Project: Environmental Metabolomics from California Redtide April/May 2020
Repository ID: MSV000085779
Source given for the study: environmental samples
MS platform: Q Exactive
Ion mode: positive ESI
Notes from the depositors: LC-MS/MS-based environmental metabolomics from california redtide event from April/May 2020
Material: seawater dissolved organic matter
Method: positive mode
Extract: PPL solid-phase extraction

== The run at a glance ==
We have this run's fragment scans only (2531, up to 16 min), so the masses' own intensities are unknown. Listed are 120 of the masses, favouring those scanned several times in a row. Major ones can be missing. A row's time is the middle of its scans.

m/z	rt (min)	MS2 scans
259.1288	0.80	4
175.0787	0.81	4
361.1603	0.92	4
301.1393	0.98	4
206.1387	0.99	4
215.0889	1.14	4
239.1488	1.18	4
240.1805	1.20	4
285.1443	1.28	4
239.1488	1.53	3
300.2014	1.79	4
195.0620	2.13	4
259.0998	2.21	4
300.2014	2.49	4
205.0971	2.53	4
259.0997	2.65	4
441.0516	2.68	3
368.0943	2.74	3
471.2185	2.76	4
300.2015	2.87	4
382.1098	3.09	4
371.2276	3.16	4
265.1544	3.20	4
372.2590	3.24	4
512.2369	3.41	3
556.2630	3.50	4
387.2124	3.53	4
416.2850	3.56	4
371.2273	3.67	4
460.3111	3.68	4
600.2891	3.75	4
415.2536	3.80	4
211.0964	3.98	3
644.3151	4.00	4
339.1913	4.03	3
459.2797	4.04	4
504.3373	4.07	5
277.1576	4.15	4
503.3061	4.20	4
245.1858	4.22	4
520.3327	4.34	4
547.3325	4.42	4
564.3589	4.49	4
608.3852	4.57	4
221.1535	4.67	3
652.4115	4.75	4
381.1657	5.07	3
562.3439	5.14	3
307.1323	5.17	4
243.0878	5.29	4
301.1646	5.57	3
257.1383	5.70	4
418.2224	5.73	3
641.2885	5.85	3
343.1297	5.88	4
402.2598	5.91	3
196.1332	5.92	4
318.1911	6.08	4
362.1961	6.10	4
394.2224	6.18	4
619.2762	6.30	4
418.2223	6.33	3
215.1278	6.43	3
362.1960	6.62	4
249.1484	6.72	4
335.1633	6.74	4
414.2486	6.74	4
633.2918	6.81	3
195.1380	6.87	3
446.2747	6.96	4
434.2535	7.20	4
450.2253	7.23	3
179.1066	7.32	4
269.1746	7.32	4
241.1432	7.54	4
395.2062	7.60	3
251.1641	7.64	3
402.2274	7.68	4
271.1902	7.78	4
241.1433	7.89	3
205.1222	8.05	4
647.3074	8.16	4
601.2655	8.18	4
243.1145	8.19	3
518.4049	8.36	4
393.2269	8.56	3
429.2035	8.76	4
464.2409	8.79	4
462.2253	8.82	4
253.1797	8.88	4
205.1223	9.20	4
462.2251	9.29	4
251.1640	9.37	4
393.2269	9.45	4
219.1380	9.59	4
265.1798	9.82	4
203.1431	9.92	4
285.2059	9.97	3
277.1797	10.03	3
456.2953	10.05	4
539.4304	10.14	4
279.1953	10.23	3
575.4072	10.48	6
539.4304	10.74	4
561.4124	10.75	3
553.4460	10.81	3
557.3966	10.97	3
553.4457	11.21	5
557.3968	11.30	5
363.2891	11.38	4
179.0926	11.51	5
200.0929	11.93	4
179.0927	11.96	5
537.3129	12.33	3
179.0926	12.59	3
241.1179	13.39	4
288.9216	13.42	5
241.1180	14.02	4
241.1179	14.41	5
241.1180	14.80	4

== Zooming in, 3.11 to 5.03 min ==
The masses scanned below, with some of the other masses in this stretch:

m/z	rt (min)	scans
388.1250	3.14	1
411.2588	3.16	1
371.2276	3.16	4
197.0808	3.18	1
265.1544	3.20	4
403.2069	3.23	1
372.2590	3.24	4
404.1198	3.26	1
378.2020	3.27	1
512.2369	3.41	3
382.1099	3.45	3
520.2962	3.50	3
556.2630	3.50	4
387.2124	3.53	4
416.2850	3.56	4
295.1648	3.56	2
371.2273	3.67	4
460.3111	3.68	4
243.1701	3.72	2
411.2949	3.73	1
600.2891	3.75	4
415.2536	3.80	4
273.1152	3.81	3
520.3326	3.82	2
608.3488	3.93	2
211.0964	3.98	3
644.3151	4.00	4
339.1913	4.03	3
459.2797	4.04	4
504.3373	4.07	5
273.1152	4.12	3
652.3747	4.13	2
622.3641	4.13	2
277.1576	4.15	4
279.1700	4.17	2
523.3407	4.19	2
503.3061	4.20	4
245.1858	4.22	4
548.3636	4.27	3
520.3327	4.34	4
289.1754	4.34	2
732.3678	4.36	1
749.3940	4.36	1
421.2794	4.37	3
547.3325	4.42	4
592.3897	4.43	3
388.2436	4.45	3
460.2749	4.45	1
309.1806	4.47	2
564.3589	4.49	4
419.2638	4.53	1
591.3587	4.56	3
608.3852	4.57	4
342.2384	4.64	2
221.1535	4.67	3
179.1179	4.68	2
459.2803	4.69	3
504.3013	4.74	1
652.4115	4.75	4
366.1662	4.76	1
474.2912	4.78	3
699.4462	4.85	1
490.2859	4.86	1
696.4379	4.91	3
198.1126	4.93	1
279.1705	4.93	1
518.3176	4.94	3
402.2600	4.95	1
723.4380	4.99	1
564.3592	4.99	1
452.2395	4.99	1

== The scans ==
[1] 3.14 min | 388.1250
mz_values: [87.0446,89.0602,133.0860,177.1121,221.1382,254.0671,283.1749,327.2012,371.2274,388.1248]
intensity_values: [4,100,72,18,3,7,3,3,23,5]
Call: Low-mass fragments fit 89.0602 C4H9O2+. Often a marker: 89.0602 (polyethylene glycol unit); isomers are possible. No formula scored well. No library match.

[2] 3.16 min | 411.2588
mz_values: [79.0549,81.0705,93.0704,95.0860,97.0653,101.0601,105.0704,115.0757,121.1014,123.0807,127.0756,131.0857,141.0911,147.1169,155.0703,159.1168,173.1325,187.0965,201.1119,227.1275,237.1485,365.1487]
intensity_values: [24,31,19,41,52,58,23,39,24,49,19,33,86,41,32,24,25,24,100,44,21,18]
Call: Low-mass fragments fit 173.1325 C13H17+, 159.1168 C12H15+, 155.0703 C8H11O3+, 147.1169 C11H15+, 141.0911 C8H13O2+, 131.0857 C10H11+, 127.0756 C7H11O2+, 115.0757 C6H11O2+, 105.0704 C8H9+, 101.0601 C5H9O2+, 97.0653 C6H9O+, 95.0860 C7H11+, 93.0704 C7H9+. No formula scored well. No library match.

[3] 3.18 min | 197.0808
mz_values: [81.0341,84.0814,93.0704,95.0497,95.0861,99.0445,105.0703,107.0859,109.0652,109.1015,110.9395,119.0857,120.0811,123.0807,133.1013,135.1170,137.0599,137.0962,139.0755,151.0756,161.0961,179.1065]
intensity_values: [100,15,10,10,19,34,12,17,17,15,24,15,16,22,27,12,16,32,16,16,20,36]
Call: Neutral losses: CH2O2 to 151.0756, C2H4O2 to 137.0599. Low-mass fragments fit 151.0756 C9H11O2+, 139.0755 C8H11O2+, 137.0962 C9H13O+, 137.0599 C8H9O2+, 120.0811 C8H10N+, 119.0857 C9H11+, 109.1015 C8H13+, 109.0652 C7H9O+, 107.0859 C8H11+, 105.0703 C8H9+, 99.0445 C5H7O2+, 95.0861 C7H11+, 95.0497 C6H7O+, 93.0704 C7H9+. Often a marker: 120.0811 (phenylalanine immonium); isomers are possible. No formula scored well. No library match.

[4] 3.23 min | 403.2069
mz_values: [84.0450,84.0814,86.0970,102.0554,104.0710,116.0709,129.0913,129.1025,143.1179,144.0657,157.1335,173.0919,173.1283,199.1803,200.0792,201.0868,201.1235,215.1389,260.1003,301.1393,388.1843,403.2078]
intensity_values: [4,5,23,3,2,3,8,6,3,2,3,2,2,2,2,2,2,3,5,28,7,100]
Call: Low-mass fragments fit 173.1283 C8H17N2O2+, 173.0919 C7H13N2O3+, 157.1335 C8H17N2O+, 144.0657 C6H10NO3+, 143.1179 C7H15N2O+, 129.1025 C6H13N2O+, 129.0913 C7H13O2+, 116.0709 C5H10NO2+, 104.0710 C4H10NO2+, 102.0554 C4H8NO2+, 86.0970 C5H12N+, 84.0450 C4H6NO+. Often a marker: 86.0970 (leucine or isoleucine immonium); isomers are possible. Tentative formulas, best first: C18H31N2O8+ 0.49. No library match.

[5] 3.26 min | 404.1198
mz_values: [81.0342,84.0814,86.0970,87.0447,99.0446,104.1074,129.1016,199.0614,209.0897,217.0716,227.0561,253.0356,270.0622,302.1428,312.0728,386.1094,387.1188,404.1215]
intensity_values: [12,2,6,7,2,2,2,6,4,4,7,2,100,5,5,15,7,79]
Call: Neutral losses: H2O to 386.1094. Low-mass fragments fit 87.0447 C4H7O2+. Tentative formulas, best first: C17H26NO6S2+ 0.09. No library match.

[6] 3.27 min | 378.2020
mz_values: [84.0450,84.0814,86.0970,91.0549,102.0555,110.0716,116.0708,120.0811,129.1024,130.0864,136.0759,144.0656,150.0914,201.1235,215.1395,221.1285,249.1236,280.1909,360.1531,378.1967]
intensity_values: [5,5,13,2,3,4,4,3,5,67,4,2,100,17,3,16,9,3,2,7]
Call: Tentative formulas, best first: C19H28N3O5+ 0.55. If right, neutral C19H27N3O5, [M+H]+. Assuming C19H28N3O5+: assigned ions: 249.1236 C13H17N2O3+, 221.1285 C12H17N2O2+, 201.1235 C9H17N2O3+, 150.0914 C9H12NO+, 130.0864 C6H12NO2+, 129.1024 C6H13N2O+, 110.0716 C5H8N3+, 86.0970 C5H12N+, 84.0814 C5H10N+, 84.0450 C4H6NO+. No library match.

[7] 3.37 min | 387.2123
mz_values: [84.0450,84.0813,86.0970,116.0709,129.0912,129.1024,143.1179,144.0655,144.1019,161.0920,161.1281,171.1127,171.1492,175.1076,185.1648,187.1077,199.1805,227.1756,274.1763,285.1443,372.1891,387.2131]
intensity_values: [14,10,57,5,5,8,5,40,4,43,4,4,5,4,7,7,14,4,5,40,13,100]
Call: Tentative formulas, best first: C18H31N2O7+ 0.73. If right, neutral C18H30N2O7, [M+H]+. Assuming C18H31N2O7+: assigned product ions: 285.1443 C13H21N2O5+, 227.1756 C12H23N2O2+, 199.1805 C11H23N2O+, 187.1077 C8H15N2O3+, 185.1648 C10H21N2O+, 175.1076 C7H15N2O3+, 171.1492 C9H19N2O+, 171.1127 C8H15N2O2+, 161.1281 C7H17N2O2+, 161.0920 C6H13N2O3+, 144.1019 C7H14NO2+, 144.0655 C6H10NO3+, 143.1179 C7H15N2O+, 129.1024 C6H13N2O+, 129.0912 C7H13O2+, 116.0709 C5H10NO2+, 86.0970 C5H12N+, 84.0813 C5H10N+, 84.0450 C4H6NO+. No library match.

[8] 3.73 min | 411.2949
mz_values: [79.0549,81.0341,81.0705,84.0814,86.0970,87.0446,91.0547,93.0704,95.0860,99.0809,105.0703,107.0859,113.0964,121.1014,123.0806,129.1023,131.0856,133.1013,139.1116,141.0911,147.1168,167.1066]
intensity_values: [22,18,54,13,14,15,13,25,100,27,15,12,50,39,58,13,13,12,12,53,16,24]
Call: Low-mass fragments fit 147.1168 C11H15+, 141.0911 C8H13O2+, 139.1116 C9H15O+, 131.0856 C10H11+, 129.1023 C6H13N2O+, 113.0964 C7H13O+, 107.0859 C8H11+, 105.0703 C8H9+, 99.0809 C6H11O+, 95.0860 C7H11+, 93.0704 C7H9+, 91.0547 C7H7+, 87.0446 C4H7O2+, 86.0970 C5H12N+, 84.0814 C5H10N+, 81.0705 C6H9+, 81.0341 C5H5O+. No formula scored well. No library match.

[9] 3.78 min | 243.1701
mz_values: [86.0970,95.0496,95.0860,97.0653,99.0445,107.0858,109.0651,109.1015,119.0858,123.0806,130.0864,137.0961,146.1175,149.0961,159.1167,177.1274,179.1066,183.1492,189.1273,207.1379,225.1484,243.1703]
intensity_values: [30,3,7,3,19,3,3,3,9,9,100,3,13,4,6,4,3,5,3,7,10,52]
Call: C12H23N2O3+; most likely C12H22N2O3 as [M+H]+. No structure assigned. Likely class: Carboxylic acids and derivatives.
Peak assignments:
  86.0970 = C5H12N+
  95.0860 = C7H11+
  99.0445 = C5H7O2+
  119.0858 = C9H11+
  130.0864 = C6H12NO2+
  146.1175 = C7H16NO2+ (loss of C5H7NO)
  183.1492 = C10H19N2O+ (loss of C2H4O2)
  243.1703 = C12H23N2O3+ (precursor)

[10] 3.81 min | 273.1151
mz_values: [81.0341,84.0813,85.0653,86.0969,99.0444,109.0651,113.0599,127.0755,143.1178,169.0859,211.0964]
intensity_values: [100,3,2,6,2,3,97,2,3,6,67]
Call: Low-mass fragments fit 113.0599 C6H9O2+, 81.0341 C5H5O+. Tentative formulas, best first: C13H21O4S+ 0.29. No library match.

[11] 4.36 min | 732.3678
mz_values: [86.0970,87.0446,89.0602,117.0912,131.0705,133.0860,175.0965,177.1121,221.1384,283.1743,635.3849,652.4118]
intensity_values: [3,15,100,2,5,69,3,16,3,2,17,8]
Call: Tentatively O=S(=O)(O)OCCOCCOCCOCCOCCOCCOCCOCCOCCOCCOCCOCCOCCOCCO (C28H58O18S, [M+NH4]+).
Peak assignments:
  87.0446 = C4H7O2+
  89.0602 = C4H9O2+
  131.0705 = C6H11O3+
  177.1121 = C8H17O4+
  635.3849 = C28H59O15+ (loss of H3NO3S)
Candidates for C28H58O18S [M+NH4]+, with the chance of each:
  O=S(=O)(O)OCCOCCOCCOCCOCCOCCOCCOCCOCCOCCOCCOCCOCCOCCO (0.68)
  not listed (0.32)

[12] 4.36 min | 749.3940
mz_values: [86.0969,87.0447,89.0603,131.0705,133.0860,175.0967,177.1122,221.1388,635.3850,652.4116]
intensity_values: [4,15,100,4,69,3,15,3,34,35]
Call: Tentative composition C28H65N2O18S+. Another ion of the same compound would help confirm this.
Peak assignments:
  87.0447 = C4H7O2+
  89.0603 = C4H9O2+
  177.1122 = C8H17O4+

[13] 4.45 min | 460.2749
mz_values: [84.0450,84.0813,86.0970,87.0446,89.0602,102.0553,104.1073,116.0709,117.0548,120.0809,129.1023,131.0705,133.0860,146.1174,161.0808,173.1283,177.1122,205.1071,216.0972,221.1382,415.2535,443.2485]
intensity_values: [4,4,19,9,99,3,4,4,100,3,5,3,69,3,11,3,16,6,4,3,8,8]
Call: Likely COC(=O)COCCOCCOCCOCCOCCOCCOCCOCCO (C19H38O11, [M+NH4]+). Likely class: Carboxylic acids and derivatives.
Peak assignments:
  87.0446 = C4H7O2+
  89.0602 = C4H9O2+ (*CCOCCO)
  117.0548 = C5H9O3+
  161.0808 = C7H13O4+
  177.1122 = C8H17O4+ (*CCOCCOCCOCCO)
  205.1071 = C9H17O5+
  415.2535 = C18H39O10+ (loss of CH3NO)
  443.2485 = C19H39O11+ (loss of NH3)
Candidates for C19H38O11 [M+NH4]+, with the chance of each:
  COC(=O)COCCOCCOCCOCCOCCOCCOCCOCCO (0.71)
  O=C(O)CCOCCOCCOCCOCCOCCOCCOCCOCCO (0.05)
  not listed (0.24)

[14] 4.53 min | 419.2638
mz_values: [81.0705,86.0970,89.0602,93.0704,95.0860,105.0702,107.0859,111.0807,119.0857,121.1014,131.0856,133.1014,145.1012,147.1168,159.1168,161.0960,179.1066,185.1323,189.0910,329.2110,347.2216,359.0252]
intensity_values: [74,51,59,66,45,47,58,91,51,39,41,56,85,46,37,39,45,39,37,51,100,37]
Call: Low-mass fragments fit 161.0960 C11H13O+, 159.1168 C12H15+, 147.1168 C11H15+, 131.0856 C10H11+, 119.0857 C9H11+, 111.0807 C7H11O+, 107.0859 C8H11+, 105.0702 C8H9+, 95.0860 C7H11+, 93.0704 C7H9+, 89.0602 C4H9O2+, 86.0970 C5H12N+. Often a marker: 89.0602 (polyethylene glycol unit), 86.0970 (leucine or isoleucine immonium); isomers are possible. No formula scored well. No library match.

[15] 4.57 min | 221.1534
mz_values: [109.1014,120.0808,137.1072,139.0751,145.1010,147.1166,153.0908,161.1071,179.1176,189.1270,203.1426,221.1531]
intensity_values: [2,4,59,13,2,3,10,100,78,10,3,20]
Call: Tentative composition C14H21O2+. Much of the strong signal is not assigned to this ion.

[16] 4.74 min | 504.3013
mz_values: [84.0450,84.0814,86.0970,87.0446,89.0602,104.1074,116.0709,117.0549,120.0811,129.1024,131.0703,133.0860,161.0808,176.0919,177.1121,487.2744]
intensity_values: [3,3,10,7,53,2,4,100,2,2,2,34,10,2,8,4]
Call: Likely COC(=O)COCCOCCOCCOCCOCCOCCOCCOCCOCCO (C21H42O12, [M+NH4]+). Likely class: Carboxylic acids and derivatives.
Peak assignments:
  87.0446 = C4H7O2+
  89.0602 = C4H9O2+ (*CCOCCO)
  117.0549 = C5H9O3+
  161.0808 = C7H13O4+
  177.1121 = C8H17O4+ (*CCOCCOCCOCCO)
  487.2744 = C21H43O12+ (loss of NH3)
Candidates for C21H42O12 [M+NH4]+, with the chance of each:
  COC(=O)COCCOCCOCCOCCOCCOCCOCCOCCOCCO (0.77)
  not listed (0.23)

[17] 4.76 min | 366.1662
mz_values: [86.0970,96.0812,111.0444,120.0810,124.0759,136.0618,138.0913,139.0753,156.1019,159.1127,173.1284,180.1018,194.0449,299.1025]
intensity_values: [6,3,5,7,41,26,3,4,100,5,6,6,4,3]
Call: Low-mass fragments fit 173.1284 C8H17N2O2+, 159.1127 C7H15N2O2+, 156.1019 C8H14NO2+, 136.0618 C5H6N5+, 124.0759 C7H10NO+, 120.0810 C8H10N+, 111.0444 C6H7O2+, 86.0970 C5H12N+. Often a marker: 136.0618 (protonated adenine); isomers are possible. Tentative formulas, best first: C17H24N3O6+ 0.10. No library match.

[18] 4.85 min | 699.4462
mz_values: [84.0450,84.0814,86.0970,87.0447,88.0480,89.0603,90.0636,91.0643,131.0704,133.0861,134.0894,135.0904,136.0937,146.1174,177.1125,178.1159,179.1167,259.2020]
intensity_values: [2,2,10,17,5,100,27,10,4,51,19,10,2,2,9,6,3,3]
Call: Low-mass fragments fit 89.0603 C4H9O2+, 87.0447 C4H7O2+, 86.0970 C5H12N+. Often a marker: 89.0603 (polyethylene glycol unit); isomers are possible. No formula scored well. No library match.

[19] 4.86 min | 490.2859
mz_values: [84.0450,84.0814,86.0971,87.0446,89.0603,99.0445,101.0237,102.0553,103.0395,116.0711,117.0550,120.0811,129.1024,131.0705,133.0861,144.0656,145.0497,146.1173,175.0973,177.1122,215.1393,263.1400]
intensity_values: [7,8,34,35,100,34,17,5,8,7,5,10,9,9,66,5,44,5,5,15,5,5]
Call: Low-mass fragments fit 145.0497 C6H9O4+, 131.0705 C6H11O3+, 129.1024 C6H13N2O+, 120.0811 C8H10N+, 116.0711 C5H10NO2+, 103.0395 C4H7O3+, 102.0553 C4H8NO2+, 101.0237 C4H5O3+, 99.0445 C5H7O2+, 89.0603 C4H9O2+, 87.0446 C4H7O2+. Often a marker: 89.0603 (polyethylene glycol unit); isomers are possible. No formula scored well. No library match.

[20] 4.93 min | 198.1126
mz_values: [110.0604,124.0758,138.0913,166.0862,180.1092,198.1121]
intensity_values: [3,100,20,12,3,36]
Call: C10H16NO3+; most likely C10H15NO3 as [M+H]+. No structure assigned.
Peak assignments:
  124.0758 = C7H10NO+ (loss of C3H6O2)
  138.0913 = C8H12NO+ (loss of C2H4O2)
  166.0862 = C9H12NO2+ (loss of CH4O)
  198.1121 = C10H16NO3+ (precursor)

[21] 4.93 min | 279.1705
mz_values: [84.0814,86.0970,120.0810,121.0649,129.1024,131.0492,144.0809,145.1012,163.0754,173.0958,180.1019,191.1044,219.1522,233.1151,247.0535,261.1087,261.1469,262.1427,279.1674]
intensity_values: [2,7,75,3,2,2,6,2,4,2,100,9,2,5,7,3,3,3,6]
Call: C15H23N2O3+; most likely C15H22N2O3 as [M+H]+. No structure assigned. Likely class: Carboxylic acids and derivatives.
Peak assignments:
  86.0970 = C5H12N+
  120.0810 = C8H10N+
  144.0809 = C10H10N+
  163.0754 = C10H11O2+
  180.1019 = C10H14NO2+ (loss of C5H9NO)

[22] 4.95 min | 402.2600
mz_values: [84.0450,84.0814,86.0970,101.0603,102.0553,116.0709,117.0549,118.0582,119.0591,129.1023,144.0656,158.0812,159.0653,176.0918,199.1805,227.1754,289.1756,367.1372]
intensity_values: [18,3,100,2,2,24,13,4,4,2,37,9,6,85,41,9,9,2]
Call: C19H36N3O6+; most likely C19H35N3O6 as [M+H]+. No structure assigned. Likely class: Polypeptides.
Peak assignments:
  84.0450 = C4H6NO+
  86.0970 = C5H12N+
  116.0709 = C5H10NO2+
  117.0549 = C5H9O3+
  144.0656 = C6H10NO3+
  158.0812 = C7H12NO3+
  159.0653 = C7H11O4+
  176.0918 = C7H14NO4+
  199.1805 = C11H23N2O+
  227.1754 = C12H23N2O2+
  289.1756 = C13H25N2O5+

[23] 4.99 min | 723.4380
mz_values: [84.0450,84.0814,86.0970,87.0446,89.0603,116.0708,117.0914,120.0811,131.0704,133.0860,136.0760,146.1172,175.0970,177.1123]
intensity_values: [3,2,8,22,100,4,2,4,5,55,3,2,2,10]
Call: C32H66O17, seen as [M+H]+; assigned to HO-PEG16-OH, OCCOCCOCCOCCOCCOCCOCCOCCOCCOCCOCCOCCOCCOCCOCCOCCO. Likely class: Organooxygen compounds.
Peak assignments:
  87.0446 = C4H7O2+
  89.0603 = C4H9O2+ (*CCOCCO)
  131.0704 = C6H11O3+
  177.1123 = C8H17O4+ (*CCOCCOCCOCCO)
Candidates for C32H66O17 [M+H]+, with the chance of each:
  HO-PEG16-OH, OCCOCCOCCOCCOCCOCCOCCOCCOCCOCCOCCOCCOCCOCCOCCOCCO (0.94)
  not listed (0.06)

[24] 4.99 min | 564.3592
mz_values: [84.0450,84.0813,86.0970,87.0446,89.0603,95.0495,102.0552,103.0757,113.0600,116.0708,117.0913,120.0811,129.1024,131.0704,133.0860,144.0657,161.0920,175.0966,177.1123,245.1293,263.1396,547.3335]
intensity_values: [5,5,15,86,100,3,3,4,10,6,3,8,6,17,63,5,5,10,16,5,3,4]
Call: Likely dodecaethylene glycol, OCCOCCOCCOCCOCCOCCOCCOCCOCCOCCOCCOCCO (C24H50O13, [M+NH4]+). Likely class: Organooxygen compounds.
Peak assignments:
  87.0446 = C4H7O2+
  89.0603 = C4H9O2+ (*CCOCCO)
  113.0600 = C6H9O2+
  131.0704 = C6H11O3+
  175.0966 = C8H15O4+
  177.1123 = C8H17O4+ (*CCOCCOCCOCCO)
Candidates for C24H50O13 [M+NH4]+, with the chance of each:
  dodecaethylene glycol, OCCOCCOCCOCCOCCOCCOCCOCCOCCOCCOCCOCCO (0.83)
  not listed (0.17)

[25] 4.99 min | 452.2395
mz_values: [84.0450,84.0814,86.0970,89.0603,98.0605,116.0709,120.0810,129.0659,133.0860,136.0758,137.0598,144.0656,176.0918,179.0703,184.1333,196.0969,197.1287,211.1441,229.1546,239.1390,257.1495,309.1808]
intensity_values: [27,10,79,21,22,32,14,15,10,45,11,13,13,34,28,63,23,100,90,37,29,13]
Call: C22H34N3O7+; most likely C22H33N3O7 as [M+H]+. No structure assigned. Likely class: Polypeptides.
Peak assignments:
  84.0450 = C4H6NO+
  84.0814 = C5H10N+
  86.0970 = C5H12N+
  89.0603 = C4H9O2+
  98.0605 = C5H8NO+
  116.0709 = C5H10NO2+
  120.0810 = C8H10N+
  129.0659 = C5H9N2O2+
  136.0758 = C8H10NO+
  137.0598 = C8H9O2+
  144.0656 = C6H10NO3+
  176.0918 = C7H14NO4+
  179.0703 = C10H11O3+
  184.1333 = C10H18NO2+
  196.0969 = C10H14NO3+
  197.1287 = C10H17N2O2+
  211.1441 = C11H19N2O2+
  229.1546 = C11H21N2O3+
  239.1390 = C12H19N2O3+
  257.1495 = C12H21N2O4+
  309.1808 = C16H25N2O4+

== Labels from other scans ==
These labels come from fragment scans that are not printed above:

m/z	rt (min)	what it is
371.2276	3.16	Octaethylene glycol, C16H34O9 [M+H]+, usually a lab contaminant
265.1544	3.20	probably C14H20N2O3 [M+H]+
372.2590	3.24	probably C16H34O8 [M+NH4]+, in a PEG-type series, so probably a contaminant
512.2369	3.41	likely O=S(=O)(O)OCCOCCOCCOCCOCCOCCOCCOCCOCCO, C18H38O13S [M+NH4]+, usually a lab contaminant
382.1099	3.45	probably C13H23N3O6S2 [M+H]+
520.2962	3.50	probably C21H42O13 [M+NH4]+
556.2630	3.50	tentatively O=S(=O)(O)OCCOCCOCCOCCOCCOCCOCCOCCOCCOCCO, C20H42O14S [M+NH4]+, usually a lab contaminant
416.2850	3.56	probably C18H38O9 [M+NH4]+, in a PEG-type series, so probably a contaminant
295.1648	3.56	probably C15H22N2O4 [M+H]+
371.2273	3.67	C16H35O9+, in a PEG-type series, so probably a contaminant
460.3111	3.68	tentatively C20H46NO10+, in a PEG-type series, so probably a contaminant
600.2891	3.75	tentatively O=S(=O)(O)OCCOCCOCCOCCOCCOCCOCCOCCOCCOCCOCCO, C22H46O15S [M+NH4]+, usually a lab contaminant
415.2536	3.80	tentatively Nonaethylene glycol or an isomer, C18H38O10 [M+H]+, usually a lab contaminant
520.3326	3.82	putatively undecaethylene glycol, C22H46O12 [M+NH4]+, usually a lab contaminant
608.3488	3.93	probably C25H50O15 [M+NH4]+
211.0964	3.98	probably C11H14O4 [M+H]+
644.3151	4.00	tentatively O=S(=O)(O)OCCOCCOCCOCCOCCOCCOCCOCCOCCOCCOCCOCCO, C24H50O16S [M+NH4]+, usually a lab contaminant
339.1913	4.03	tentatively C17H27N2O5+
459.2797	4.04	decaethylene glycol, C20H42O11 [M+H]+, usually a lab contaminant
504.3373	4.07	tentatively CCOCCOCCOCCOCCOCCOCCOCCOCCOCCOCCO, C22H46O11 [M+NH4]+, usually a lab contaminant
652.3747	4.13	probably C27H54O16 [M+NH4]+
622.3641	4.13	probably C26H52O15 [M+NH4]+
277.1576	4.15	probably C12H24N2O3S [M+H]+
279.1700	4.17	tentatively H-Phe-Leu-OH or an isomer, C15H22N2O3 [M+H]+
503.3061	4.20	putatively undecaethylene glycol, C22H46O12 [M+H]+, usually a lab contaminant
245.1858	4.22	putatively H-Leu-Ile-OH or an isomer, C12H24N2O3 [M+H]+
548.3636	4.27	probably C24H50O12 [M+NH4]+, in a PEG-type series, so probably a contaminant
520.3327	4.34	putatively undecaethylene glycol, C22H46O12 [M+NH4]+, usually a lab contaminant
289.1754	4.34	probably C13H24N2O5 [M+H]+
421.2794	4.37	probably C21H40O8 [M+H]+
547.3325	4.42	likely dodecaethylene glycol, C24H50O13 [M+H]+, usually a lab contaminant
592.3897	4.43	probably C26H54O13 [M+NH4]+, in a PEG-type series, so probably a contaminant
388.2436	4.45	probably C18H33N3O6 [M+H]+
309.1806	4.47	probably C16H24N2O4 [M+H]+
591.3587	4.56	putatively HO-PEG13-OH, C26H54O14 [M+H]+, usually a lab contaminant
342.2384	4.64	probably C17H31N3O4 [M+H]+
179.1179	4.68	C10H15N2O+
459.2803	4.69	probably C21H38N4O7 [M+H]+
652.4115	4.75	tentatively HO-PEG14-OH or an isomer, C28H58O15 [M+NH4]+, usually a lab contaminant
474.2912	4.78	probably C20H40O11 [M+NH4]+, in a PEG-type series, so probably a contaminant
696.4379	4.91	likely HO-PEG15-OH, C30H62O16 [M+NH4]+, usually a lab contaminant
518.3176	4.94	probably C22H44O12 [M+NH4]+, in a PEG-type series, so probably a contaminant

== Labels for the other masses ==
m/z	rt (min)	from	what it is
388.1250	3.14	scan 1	no label
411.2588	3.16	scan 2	no label
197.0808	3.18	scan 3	no label
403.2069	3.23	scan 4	no label
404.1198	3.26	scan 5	no label
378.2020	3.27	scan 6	no label
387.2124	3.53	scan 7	no label
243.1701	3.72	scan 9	probably C12H22N2O3 [M+H]+
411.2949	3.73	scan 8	no label
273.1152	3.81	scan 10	no label
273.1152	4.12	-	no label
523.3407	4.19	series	probably a PEG-type polymer or detergent, in a series 44.026 Da apart in neutral mass
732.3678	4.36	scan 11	tentatively O=S(=O)(O)OCCOCCOCCOCCOCCOCCOCCOCCOCCOCCOCCOCCOCCOCCO, C28H58O18S [M+NH4]+, usually a lab contaminant
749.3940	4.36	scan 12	tentatively C28H65N2O18S+
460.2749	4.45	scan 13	likely COC(=O)COCCOCCOCCOCCOCCOCCOCCOCCO, C19H38O11 [M+NH4]+, usually a lab contaminant
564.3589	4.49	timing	probably [M+NH4]+ of the molecule that gives 547.3325 (likely dodecaethylene glycol), usually a lab contaminant
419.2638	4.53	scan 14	no label
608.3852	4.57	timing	probably [M+NH4]+ of the molecule that gives 591.3587 (putatively HO-PEG13-OH), usually a lab contaminant
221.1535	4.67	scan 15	tentatively C14H21O2+ (the spectrum may be mixed)
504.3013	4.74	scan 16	likely COC(=O)COCCOCCOCCOCCOCCOCCOCCOCCOCCO, C21H42O12 [M+NH4]+, usually a lab contaminant
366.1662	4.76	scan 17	no label
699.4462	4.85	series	probably a PEG-type polymer or detergent, in a series 44.026 Da apart in neutral mass
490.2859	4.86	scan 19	no label
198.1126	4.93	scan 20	probably C10H15NO3 [M+H]+
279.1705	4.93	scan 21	probably C15H22N2O3 [M+H]+
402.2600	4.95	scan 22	probably C19H35N3O6 [M+H]+
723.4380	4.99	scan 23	HO-PEG16-OH, C32H66O17 [M+H]+, usually a lab contaminant
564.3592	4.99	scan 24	likely dodecaethylene glycol, C24H50O13 [M+NH4]+, usually a lab contaminant
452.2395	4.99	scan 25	probably C22H33N3O7 [M+H]+

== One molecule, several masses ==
- At 4.42 min, 2 masses probably come from one molecule, likely dodecaethylene glycol (C24H50O13), usually a lab contaminant: 547.3325 [M+H]+ and 564.3589 [M+NH4]+.
- At 4.56 min, 2 masses probably come from one molecule, putatively HO-PEG13-OH (C26H54O14), usually a lab contaminant: 591.3587 [M+H]+ and 608.3852 [M+NH4]+.